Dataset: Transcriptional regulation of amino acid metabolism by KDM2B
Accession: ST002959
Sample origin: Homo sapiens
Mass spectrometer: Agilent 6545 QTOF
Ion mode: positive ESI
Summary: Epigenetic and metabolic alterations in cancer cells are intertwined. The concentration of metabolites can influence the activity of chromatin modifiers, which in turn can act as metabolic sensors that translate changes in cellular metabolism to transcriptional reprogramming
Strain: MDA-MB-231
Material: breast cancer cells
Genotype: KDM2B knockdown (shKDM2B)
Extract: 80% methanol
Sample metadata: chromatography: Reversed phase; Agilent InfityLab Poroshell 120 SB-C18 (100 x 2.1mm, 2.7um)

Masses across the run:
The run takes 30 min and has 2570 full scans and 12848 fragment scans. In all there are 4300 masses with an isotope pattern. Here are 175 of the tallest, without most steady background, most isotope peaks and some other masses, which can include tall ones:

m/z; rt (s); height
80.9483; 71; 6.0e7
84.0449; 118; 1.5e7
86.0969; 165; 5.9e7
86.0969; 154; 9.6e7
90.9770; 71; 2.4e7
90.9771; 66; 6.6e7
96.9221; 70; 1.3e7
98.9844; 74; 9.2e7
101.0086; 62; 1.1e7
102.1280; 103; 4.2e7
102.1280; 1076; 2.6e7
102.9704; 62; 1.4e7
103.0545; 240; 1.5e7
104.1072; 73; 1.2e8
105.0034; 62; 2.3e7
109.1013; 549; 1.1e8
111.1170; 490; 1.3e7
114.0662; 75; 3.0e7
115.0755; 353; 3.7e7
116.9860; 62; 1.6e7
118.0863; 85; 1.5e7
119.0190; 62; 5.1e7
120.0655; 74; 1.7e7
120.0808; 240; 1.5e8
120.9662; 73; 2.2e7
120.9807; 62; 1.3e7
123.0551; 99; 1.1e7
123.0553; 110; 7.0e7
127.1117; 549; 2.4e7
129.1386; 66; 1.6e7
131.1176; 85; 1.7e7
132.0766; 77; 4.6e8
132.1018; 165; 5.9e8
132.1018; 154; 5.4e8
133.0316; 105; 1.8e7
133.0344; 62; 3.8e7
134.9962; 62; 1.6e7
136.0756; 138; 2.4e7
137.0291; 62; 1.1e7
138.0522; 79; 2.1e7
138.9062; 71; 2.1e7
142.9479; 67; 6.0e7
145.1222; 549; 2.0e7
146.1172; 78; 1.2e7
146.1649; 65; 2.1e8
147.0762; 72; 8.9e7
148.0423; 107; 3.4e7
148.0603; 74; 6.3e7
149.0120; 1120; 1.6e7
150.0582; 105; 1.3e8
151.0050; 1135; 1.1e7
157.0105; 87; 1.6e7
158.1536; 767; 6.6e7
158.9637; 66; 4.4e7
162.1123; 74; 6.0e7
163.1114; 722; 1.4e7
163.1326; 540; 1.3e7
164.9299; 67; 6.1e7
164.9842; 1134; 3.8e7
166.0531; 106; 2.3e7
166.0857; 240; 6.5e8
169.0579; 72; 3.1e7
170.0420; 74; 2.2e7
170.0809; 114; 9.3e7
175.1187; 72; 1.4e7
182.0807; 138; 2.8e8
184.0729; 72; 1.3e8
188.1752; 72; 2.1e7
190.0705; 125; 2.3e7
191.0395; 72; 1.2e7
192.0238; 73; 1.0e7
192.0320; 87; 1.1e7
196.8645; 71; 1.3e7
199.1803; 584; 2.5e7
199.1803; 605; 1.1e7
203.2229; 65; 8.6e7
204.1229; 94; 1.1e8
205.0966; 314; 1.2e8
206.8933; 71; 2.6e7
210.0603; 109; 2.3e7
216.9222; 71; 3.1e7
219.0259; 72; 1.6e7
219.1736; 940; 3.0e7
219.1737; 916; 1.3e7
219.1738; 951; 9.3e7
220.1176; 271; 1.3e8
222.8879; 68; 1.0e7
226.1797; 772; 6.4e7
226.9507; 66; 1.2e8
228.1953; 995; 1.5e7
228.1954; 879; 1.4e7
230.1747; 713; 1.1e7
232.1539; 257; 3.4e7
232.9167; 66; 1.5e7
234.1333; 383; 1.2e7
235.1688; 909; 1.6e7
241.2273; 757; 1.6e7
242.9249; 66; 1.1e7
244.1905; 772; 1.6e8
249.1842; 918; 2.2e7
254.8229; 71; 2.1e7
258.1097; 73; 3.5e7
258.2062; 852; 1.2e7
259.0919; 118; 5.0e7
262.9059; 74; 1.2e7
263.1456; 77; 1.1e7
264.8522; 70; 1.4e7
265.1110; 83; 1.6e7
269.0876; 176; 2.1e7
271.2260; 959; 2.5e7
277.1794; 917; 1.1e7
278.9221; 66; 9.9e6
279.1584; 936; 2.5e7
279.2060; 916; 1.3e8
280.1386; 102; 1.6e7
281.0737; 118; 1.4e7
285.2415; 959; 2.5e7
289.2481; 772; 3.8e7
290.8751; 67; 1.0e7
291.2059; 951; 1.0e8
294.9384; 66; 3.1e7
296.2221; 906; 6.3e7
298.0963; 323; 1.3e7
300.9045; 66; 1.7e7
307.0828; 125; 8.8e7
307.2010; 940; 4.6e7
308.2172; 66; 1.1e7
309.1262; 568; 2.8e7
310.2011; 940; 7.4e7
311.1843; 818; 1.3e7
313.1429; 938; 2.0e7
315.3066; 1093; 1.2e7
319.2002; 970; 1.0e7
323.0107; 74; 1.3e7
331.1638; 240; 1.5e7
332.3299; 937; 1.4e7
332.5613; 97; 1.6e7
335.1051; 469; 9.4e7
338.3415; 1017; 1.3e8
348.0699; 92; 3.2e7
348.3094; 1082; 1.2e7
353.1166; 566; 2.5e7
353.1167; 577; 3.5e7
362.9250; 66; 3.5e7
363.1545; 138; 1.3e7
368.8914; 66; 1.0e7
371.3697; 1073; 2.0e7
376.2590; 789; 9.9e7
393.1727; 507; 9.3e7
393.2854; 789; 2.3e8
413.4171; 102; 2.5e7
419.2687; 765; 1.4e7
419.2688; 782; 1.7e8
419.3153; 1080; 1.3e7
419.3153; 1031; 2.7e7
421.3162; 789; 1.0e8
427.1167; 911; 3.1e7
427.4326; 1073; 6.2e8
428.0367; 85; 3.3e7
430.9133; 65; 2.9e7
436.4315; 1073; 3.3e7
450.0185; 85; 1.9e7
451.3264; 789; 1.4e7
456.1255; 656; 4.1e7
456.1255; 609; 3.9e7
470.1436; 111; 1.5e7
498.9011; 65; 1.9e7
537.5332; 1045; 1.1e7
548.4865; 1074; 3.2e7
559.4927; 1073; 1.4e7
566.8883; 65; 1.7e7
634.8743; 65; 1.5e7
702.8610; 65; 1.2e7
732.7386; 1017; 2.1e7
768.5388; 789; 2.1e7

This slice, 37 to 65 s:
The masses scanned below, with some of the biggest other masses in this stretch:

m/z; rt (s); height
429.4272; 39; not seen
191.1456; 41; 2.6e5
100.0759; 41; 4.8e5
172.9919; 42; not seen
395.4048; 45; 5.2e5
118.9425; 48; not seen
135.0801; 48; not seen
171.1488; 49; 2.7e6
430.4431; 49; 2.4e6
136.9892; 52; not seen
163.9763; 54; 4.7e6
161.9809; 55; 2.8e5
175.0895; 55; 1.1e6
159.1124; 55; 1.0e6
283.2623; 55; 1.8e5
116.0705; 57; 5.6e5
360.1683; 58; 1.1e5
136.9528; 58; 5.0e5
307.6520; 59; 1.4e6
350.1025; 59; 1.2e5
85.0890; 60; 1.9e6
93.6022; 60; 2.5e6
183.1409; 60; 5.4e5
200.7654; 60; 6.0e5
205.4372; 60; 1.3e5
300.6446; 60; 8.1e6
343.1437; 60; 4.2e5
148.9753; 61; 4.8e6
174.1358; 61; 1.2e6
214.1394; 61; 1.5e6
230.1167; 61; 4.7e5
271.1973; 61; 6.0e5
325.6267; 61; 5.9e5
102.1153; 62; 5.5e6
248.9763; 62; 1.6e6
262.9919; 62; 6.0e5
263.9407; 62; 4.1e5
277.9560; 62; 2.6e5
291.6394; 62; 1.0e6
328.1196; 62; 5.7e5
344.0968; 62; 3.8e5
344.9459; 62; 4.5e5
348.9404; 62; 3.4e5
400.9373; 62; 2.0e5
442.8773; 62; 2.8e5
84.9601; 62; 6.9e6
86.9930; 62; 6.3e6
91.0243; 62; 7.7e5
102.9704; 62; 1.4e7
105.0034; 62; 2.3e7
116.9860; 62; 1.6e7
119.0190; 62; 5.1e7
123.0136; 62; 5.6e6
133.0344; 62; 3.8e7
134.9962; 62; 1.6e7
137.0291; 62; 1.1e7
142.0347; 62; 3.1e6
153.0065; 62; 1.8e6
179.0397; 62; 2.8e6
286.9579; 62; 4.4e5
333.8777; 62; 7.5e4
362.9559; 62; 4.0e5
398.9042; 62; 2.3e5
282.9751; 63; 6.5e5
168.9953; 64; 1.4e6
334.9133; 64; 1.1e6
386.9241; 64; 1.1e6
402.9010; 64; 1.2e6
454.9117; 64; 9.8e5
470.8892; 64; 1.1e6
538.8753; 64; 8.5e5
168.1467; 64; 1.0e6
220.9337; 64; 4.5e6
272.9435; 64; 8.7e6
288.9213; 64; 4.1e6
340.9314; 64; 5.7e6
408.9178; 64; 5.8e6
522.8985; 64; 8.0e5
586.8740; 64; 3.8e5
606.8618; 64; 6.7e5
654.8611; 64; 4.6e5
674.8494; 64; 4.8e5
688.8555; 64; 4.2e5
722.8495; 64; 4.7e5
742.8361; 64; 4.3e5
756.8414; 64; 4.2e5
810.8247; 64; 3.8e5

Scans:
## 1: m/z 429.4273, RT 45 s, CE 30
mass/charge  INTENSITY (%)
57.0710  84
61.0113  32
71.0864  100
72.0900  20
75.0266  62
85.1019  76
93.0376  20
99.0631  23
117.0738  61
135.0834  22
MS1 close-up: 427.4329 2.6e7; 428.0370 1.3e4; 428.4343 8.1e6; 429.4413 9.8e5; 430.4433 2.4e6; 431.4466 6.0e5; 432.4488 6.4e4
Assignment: Fragments with one fitting formula: 85.1019 C6H13+.

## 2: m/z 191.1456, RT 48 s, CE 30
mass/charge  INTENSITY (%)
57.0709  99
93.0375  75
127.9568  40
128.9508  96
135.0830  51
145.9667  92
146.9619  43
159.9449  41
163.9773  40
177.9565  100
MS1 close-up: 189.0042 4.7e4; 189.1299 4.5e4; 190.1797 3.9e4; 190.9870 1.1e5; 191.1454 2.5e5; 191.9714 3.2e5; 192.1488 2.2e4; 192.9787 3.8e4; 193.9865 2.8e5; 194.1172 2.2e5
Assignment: Precursor loses C4H8 to 135.0830.

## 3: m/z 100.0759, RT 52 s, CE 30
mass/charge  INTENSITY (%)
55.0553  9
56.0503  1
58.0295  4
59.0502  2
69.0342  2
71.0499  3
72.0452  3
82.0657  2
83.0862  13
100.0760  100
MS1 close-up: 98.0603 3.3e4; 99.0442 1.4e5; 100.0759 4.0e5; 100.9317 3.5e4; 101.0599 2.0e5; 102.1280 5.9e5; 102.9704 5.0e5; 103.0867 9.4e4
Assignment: Best ion formula, uncertain: C5H10NO+.
Annotated peaks: m/z 100.0760 C5H10NO+ (precursor) | m/z 82.0657 C5H8N+ | m/z 72.0452 C3H6NO+ | m/z 71.0499 C4H7O+ | m/z 69.0342 C4H5O+ | m/z 59.0502 C3H7O+ | m/z 58.0295 C2H4NO+ | m/z 56.0503 C3H6N+ | m/z 55.0553 C4H7+

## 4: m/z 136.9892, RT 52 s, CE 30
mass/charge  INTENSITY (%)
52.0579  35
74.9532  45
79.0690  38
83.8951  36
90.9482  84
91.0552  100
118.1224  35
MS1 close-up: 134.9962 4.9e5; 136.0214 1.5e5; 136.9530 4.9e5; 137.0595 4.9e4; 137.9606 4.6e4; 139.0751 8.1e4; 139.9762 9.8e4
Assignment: Reads as inorganic or metal-containing ion. This scan alone may not settle the call.

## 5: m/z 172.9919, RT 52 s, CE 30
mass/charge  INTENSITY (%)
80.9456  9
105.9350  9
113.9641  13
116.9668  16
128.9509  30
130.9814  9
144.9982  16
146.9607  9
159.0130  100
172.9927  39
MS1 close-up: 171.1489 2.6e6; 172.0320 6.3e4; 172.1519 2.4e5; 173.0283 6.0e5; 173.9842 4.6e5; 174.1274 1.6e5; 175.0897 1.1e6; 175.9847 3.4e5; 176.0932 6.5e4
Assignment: Reads as inorganic or metal-containing ion.

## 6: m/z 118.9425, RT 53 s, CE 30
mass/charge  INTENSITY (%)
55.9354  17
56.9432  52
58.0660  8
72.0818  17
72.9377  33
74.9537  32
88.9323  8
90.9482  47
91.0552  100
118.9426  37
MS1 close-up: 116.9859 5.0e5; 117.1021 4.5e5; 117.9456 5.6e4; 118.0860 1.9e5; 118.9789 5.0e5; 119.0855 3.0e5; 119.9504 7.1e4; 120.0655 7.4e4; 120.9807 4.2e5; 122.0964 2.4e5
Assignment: Probably not a sample metabolite as such: iron adduct ion, FeCH3O3+.

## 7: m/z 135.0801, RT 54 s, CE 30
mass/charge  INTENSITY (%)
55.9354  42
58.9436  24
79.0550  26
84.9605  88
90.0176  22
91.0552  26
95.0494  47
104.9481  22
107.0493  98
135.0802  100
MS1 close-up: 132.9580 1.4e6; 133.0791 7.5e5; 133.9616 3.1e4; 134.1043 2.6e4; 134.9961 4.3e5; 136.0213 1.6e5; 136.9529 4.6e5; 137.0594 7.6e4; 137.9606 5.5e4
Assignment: Ion formula C9H11O+; adduct and structure open.

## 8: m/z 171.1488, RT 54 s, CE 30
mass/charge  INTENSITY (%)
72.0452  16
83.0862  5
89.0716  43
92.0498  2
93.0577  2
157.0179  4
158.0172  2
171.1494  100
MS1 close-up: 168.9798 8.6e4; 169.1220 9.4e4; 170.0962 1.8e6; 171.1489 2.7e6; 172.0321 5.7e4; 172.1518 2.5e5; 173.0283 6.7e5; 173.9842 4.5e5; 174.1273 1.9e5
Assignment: Tentatively 3-Cyclohexyl-1,1-dimethylurea, CN(C)C(=O)NC1CCCCC1 (C9H18N2O, [M+H]+).
Possible structures for C9H18N2O [M+H]+ (probability): 3-Cyclohexyl-1,1-dimethylurea, CN(C)C(=O)NC1CCCCC1: 64% | something else: 36%
Annotated peaks: m/z 171.1494 C9H19N2O+ (precursor) | m/z 92.0498 C6H6N+ | m/z 89.0716 C3H9N2O+ | m/z 83.0862 C6H11+ | m/z 72.0452 C3H6NO+

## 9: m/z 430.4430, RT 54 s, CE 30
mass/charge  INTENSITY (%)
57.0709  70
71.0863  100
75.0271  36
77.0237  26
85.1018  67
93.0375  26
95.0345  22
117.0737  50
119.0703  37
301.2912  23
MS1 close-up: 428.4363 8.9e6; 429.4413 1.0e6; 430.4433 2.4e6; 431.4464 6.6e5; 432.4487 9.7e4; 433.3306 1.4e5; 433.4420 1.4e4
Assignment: Fragments with one fitting formula: 119.0703 C5H11O3+, 85.1018 C6H13+, 77.0237 C2H5O3+, 71.0863 C5H11+.

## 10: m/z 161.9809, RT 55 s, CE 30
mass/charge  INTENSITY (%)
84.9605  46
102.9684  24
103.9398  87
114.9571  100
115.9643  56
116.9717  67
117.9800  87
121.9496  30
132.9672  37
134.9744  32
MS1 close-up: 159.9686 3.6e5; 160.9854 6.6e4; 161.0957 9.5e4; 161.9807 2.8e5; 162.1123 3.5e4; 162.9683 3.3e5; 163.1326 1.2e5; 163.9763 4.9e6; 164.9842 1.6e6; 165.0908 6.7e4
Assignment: Reads as inorganic or metal-containing ion.

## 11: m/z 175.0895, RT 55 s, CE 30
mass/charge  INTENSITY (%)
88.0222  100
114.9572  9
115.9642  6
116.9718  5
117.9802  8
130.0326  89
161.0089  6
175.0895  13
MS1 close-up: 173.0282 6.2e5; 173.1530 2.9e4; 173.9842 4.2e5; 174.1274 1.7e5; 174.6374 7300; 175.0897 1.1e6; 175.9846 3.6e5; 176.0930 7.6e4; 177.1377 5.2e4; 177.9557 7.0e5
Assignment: Likely formula C7H14N2OS ([M+H]+, ion C7H15N2OS+).
Possible structures for C7H14N2OS [M+H]+ (probability): N,N-dimethylmorpholine-4-carbothioamide, CN(C)C(=S)N1CCOCC1: 37% | something else: 63%
Annotated peaks: m/z 175.0895 C7H15N2OS+ (precursor) | m/z 130.0326 C5H8NOS+ | m/z 88.0222 C3H6NS+

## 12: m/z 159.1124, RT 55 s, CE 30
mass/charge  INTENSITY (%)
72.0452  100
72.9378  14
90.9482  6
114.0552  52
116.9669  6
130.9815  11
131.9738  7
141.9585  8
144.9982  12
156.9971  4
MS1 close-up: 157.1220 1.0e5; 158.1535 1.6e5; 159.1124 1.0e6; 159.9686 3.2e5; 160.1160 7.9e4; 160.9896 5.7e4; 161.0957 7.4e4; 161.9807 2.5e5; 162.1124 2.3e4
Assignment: Tentatively N,N-dimethylmorpholine-4-carboxamide, CN(C)C(=O)N1CCOCC1 or a related isomer (C7H14N2O2, [M+H]+).
Possible structures for C7H14N2O2 [M+H]+ (probability): N,N-dimethylmorpholine-4-carboxamide, CN(C)C(=O)N1CCOCC1: 40% | something else: 60%
Annotated peaks: m/z 114.0552 C5H8NO2+ | m/z 72.0452 C3H6NO+

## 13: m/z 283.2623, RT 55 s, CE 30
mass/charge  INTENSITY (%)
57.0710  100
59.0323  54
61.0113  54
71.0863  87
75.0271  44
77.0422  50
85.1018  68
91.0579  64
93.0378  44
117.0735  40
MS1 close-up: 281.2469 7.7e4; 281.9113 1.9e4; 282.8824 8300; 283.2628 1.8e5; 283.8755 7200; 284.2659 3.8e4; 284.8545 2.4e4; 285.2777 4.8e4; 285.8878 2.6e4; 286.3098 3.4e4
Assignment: Ion formula C18H35O2+; adduct and structure open.

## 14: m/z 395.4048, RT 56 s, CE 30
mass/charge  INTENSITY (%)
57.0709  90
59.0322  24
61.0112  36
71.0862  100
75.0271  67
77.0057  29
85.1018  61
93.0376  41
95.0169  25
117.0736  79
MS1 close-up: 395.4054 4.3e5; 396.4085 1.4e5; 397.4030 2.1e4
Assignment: Fragments with one fitting formula: 85.1018 C6H13+, 71.0862 C5H11+.

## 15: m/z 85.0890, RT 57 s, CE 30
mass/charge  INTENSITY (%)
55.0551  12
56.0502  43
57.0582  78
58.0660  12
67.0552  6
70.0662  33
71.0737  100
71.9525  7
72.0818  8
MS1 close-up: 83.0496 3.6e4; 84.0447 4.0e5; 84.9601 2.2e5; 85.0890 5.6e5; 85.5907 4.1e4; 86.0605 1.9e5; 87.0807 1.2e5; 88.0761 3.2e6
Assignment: Precursor loses C2H4 to 57.0582. Fragments with one fitting formula: 56.0502 C3H6N+.

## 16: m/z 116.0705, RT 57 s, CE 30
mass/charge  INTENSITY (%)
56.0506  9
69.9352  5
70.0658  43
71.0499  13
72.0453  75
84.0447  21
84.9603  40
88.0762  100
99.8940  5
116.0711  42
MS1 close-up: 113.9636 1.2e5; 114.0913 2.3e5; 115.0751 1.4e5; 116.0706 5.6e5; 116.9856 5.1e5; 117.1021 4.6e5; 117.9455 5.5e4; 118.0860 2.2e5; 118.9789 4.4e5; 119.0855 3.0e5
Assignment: Likely formula C5H9NO2 ([M+H]+, ion C5H10NO2+).
Annotated peaks: m/z 116.0711 C5H10NO2+ (precursor) | m/z 88.0762 C4H10NO+ | m/z 84.0447 C4H6NO+ | m/z 72.0453 C3H6NO+ | m/z 71.0499 C4H7O+ | m/z 70.0658 C4H8N+ | m/z 56.0506 C3H6N+

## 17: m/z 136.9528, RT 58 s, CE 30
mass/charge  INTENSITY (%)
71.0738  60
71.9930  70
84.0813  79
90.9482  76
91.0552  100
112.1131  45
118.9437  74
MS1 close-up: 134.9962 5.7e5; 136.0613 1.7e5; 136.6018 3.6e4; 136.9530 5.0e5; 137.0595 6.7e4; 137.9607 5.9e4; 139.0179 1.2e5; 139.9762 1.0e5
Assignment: Probably not a sample metabolite as such: iron adduct ion, FeCH5O4+. This scan alone may not settle the call.

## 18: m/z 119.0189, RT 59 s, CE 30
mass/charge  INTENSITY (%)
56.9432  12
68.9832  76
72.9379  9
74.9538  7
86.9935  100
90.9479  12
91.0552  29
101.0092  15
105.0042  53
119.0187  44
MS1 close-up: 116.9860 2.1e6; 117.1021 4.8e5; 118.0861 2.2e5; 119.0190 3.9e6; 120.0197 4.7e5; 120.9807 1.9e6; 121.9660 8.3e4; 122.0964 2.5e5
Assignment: Probably not a sample metabolite as such: magnesium adduct ion, MgC2H7O4+.

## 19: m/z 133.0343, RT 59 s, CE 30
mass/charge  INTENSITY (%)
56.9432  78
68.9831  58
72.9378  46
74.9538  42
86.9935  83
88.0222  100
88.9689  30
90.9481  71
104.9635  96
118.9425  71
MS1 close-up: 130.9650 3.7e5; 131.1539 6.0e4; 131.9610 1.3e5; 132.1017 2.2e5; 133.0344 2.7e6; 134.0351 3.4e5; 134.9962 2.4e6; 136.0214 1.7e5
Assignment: Precursor loses C2H6O to 86.9935.

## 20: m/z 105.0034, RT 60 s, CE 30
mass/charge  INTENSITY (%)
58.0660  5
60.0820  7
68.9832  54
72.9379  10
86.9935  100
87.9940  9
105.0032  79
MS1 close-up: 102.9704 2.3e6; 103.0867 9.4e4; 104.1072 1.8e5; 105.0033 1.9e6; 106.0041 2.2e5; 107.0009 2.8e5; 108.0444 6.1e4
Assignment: Precursor loses H2O to 86.9935, 2 H2O to 68.9832.

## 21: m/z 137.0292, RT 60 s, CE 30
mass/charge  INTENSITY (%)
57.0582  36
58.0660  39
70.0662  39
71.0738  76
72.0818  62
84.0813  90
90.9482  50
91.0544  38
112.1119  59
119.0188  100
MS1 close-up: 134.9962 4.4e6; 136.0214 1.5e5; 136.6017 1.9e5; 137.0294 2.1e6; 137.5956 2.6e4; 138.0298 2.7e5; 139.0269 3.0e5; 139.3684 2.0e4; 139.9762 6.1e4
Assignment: Precursor loses H2O to 119.0188. Fragments with one fitting formula: 91.0544 C7H7+. Possible markers: 91.0544 (benzyl or tropylium).

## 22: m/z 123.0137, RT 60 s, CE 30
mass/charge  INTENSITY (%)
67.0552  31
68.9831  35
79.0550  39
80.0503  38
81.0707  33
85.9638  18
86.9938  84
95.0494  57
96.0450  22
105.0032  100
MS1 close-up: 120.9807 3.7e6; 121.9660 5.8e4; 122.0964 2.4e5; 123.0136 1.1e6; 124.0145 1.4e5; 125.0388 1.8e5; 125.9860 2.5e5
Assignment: Precursor loses H2O to 105.0032, 2 H2O to 86.9938, 3 H2O to 68.9831.

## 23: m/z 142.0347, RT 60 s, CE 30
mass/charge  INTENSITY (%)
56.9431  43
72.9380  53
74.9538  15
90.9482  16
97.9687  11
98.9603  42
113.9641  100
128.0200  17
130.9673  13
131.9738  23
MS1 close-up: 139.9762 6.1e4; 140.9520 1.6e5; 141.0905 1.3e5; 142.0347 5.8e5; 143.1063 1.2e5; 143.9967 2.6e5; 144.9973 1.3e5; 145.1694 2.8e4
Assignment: Reads as inorganic or metal-containing ion.

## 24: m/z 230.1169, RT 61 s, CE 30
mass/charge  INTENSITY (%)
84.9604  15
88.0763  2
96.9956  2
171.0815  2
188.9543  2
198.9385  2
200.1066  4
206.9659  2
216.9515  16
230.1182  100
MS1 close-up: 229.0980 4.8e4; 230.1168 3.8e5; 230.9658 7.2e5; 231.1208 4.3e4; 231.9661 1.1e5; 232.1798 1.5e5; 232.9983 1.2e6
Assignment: Precursor loses CH2O to 200.1066. Fragments with one fitting formula: 88.0763 C4H10NO+.

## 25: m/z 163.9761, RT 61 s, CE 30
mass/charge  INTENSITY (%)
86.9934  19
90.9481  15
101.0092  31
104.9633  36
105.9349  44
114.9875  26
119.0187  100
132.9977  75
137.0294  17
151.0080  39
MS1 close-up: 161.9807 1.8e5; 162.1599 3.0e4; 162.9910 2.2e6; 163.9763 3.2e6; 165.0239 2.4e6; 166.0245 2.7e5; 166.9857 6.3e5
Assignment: Reads as inorganic or metal-containing ion. This scan alone may not settle the call.

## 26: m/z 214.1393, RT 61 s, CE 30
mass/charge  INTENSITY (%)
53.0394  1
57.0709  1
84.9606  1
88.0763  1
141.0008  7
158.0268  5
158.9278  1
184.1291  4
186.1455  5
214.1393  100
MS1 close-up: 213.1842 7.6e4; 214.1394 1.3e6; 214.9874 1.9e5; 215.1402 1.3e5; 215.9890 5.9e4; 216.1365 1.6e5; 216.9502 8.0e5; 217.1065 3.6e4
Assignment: Precursor loses CO to 186.1455, CH2O to 184.1291.

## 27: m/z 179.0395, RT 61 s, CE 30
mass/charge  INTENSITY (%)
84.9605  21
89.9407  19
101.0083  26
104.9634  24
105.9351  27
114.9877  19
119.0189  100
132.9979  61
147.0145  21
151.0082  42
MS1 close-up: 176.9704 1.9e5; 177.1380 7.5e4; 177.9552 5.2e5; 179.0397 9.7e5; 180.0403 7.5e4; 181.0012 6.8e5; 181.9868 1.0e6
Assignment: Precursor loses C2H4 to 151.0082, CH4O to 147.0145, C2H6O to 132.9979, C2H4O2 to 119.0189.

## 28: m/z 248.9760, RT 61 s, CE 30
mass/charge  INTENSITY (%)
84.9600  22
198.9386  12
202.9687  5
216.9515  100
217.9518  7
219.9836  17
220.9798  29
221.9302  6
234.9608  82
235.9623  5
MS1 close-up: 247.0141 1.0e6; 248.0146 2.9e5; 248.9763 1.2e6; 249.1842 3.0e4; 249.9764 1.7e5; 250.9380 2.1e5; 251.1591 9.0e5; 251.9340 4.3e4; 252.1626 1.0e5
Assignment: Reads as inorganic or metal-containing ion.

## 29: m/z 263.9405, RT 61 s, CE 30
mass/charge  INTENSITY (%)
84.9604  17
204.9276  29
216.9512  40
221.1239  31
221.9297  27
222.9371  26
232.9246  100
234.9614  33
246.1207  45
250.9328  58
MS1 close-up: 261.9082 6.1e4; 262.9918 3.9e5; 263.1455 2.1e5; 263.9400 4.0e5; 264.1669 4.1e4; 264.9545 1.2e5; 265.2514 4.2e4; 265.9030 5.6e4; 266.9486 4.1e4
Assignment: Reads as inorganic or metal-containing ion.

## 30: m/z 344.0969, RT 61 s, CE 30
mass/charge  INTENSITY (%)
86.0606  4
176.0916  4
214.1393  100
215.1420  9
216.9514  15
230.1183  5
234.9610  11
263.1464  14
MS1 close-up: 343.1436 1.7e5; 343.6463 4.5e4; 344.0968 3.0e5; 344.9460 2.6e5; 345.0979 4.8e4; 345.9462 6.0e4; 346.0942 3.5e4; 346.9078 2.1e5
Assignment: Formula candidates: C15H22NO4S2+, score 0.19.

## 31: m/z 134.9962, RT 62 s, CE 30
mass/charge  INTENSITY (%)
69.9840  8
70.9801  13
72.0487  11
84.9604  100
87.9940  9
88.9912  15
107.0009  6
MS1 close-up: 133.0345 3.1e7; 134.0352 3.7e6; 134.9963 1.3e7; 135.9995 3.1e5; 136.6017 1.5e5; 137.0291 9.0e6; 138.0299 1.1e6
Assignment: Reads as inorganic or metal-containing ion.

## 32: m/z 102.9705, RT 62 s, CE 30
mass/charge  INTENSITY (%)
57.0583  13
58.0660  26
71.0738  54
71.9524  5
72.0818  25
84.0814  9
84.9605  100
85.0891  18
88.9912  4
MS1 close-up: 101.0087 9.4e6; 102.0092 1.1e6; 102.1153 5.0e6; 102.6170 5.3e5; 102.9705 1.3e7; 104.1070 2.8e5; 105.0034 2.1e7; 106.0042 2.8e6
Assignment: Precursor loses H2O to 84.9605.

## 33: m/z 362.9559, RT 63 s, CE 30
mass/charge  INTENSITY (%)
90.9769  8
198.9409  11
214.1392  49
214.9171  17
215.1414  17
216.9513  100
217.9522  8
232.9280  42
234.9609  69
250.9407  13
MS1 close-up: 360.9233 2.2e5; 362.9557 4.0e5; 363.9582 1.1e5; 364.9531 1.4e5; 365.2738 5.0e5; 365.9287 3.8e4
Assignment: Reads as inorganic or metal-containing ion.

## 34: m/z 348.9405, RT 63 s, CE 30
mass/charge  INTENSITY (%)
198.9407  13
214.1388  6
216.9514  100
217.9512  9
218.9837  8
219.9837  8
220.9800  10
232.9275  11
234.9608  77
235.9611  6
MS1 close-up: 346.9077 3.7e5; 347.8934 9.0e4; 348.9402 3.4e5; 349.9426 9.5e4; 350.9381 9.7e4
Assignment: Reads as inorganic or metal-containing ion.

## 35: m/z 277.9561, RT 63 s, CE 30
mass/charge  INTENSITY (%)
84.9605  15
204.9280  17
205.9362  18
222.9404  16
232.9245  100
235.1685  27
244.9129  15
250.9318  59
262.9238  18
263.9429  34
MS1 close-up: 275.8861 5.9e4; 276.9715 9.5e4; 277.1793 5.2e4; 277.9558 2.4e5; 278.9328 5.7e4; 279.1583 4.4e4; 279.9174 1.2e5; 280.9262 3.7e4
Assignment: Reads as inorganic or metal-containing ion.

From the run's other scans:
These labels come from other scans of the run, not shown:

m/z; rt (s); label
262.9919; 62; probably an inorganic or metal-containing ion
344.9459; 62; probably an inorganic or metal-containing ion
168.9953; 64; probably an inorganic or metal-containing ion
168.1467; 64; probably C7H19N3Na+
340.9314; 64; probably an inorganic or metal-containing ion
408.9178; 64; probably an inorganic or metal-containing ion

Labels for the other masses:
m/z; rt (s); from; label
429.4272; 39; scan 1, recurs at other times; unknown (perhaps background, or a peak's tail)
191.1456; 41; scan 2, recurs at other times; unknown (perhaps background, or a peak's tail)
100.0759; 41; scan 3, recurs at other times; tentatively C5H10NO+ (perhaps background, or a peak's tail)
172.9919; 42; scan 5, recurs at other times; probably an inorganic or metal-containing ion (not in the survey scan, so doubtful) (perhaps background, or a peak's tail)
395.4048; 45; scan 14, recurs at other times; unknown (perhaps background, or a peak's tail)
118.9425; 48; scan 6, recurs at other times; probably an iron adduct ion (not in the survey scan, so doubtful) (perhaps background, or a peak's tail)
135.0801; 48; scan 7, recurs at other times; probably C9H11O+ (not in the survey scan, so doubtful) (perhaps background, or a peak's tail)
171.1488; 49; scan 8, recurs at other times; tentatively 3-Cyclohexyl-1,1-dimethylurea, C9H18N2O [M+H]+ (perhaps background, or a peak's tail)
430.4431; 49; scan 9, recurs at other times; unknown (perhaps background, or a peak's tail)
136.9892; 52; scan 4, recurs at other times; probably an inorganic or metal-containing ion (not in the survey scan, so doubtful) (perhaps background, or a peak's tail)
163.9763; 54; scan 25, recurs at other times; probably an inorganic or metal-containing ion (perhaps background, or a peak's tail)
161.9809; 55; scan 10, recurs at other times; probably an inorganic or metal-containing ion (perhaps background, or a peak's tail)
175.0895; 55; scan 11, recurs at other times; probably C7H14N2OS [M+H]+ (perhaps background, or a peak's tail)
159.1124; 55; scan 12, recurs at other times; tentatively N,N-dimethylmorpholine-4-carboxamide or an isomer, C7H14N2O2 [M+H]+ (perhaps background, or a peak's tail)
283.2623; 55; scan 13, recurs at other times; probably C18H35O2+ (perhaps background, or a peak's tail)
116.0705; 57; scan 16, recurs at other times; probably C5H9NO2 [M+H]+ (perhaps background, or a peak's tail)
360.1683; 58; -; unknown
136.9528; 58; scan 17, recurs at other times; probably an iron adduct ion (perhaps background, or a peak's tail)
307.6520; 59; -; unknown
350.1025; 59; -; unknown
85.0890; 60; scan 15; unknown
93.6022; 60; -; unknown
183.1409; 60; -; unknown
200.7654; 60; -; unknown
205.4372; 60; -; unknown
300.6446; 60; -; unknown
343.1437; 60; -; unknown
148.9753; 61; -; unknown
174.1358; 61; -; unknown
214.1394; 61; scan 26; unknown
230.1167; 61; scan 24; unknown
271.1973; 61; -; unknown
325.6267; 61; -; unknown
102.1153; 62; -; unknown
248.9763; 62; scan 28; probably an inorganic or metal-containing ion
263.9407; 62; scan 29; probably an inorganic or metal-containing ion
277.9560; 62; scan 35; probably an inorganic or metal-containing ion
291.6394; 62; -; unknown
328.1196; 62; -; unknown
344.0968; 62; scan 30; unknown
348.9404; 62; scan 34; probably an inorganic or metal-containing ion
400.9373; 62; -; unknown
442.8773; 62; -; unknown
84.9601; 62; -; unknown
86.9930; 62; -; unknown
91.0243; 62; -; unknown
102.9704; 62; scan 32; unknown
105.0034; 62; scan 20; unknown
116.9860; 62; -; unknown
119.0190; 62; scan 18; probably a magnesium adduct ion
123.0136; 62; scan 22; unknown
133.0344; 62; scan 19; unknown
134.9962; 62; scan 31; probably an inorganic or metal-containing ion
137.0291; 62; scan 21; unknown
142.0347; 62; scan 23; probably an inorganic or metal-containing ion
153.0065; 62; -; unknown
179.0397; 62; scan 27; unknown
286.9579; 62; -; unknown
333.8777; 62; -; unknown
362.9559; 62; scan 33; probably an inorganic or metal-containing ion
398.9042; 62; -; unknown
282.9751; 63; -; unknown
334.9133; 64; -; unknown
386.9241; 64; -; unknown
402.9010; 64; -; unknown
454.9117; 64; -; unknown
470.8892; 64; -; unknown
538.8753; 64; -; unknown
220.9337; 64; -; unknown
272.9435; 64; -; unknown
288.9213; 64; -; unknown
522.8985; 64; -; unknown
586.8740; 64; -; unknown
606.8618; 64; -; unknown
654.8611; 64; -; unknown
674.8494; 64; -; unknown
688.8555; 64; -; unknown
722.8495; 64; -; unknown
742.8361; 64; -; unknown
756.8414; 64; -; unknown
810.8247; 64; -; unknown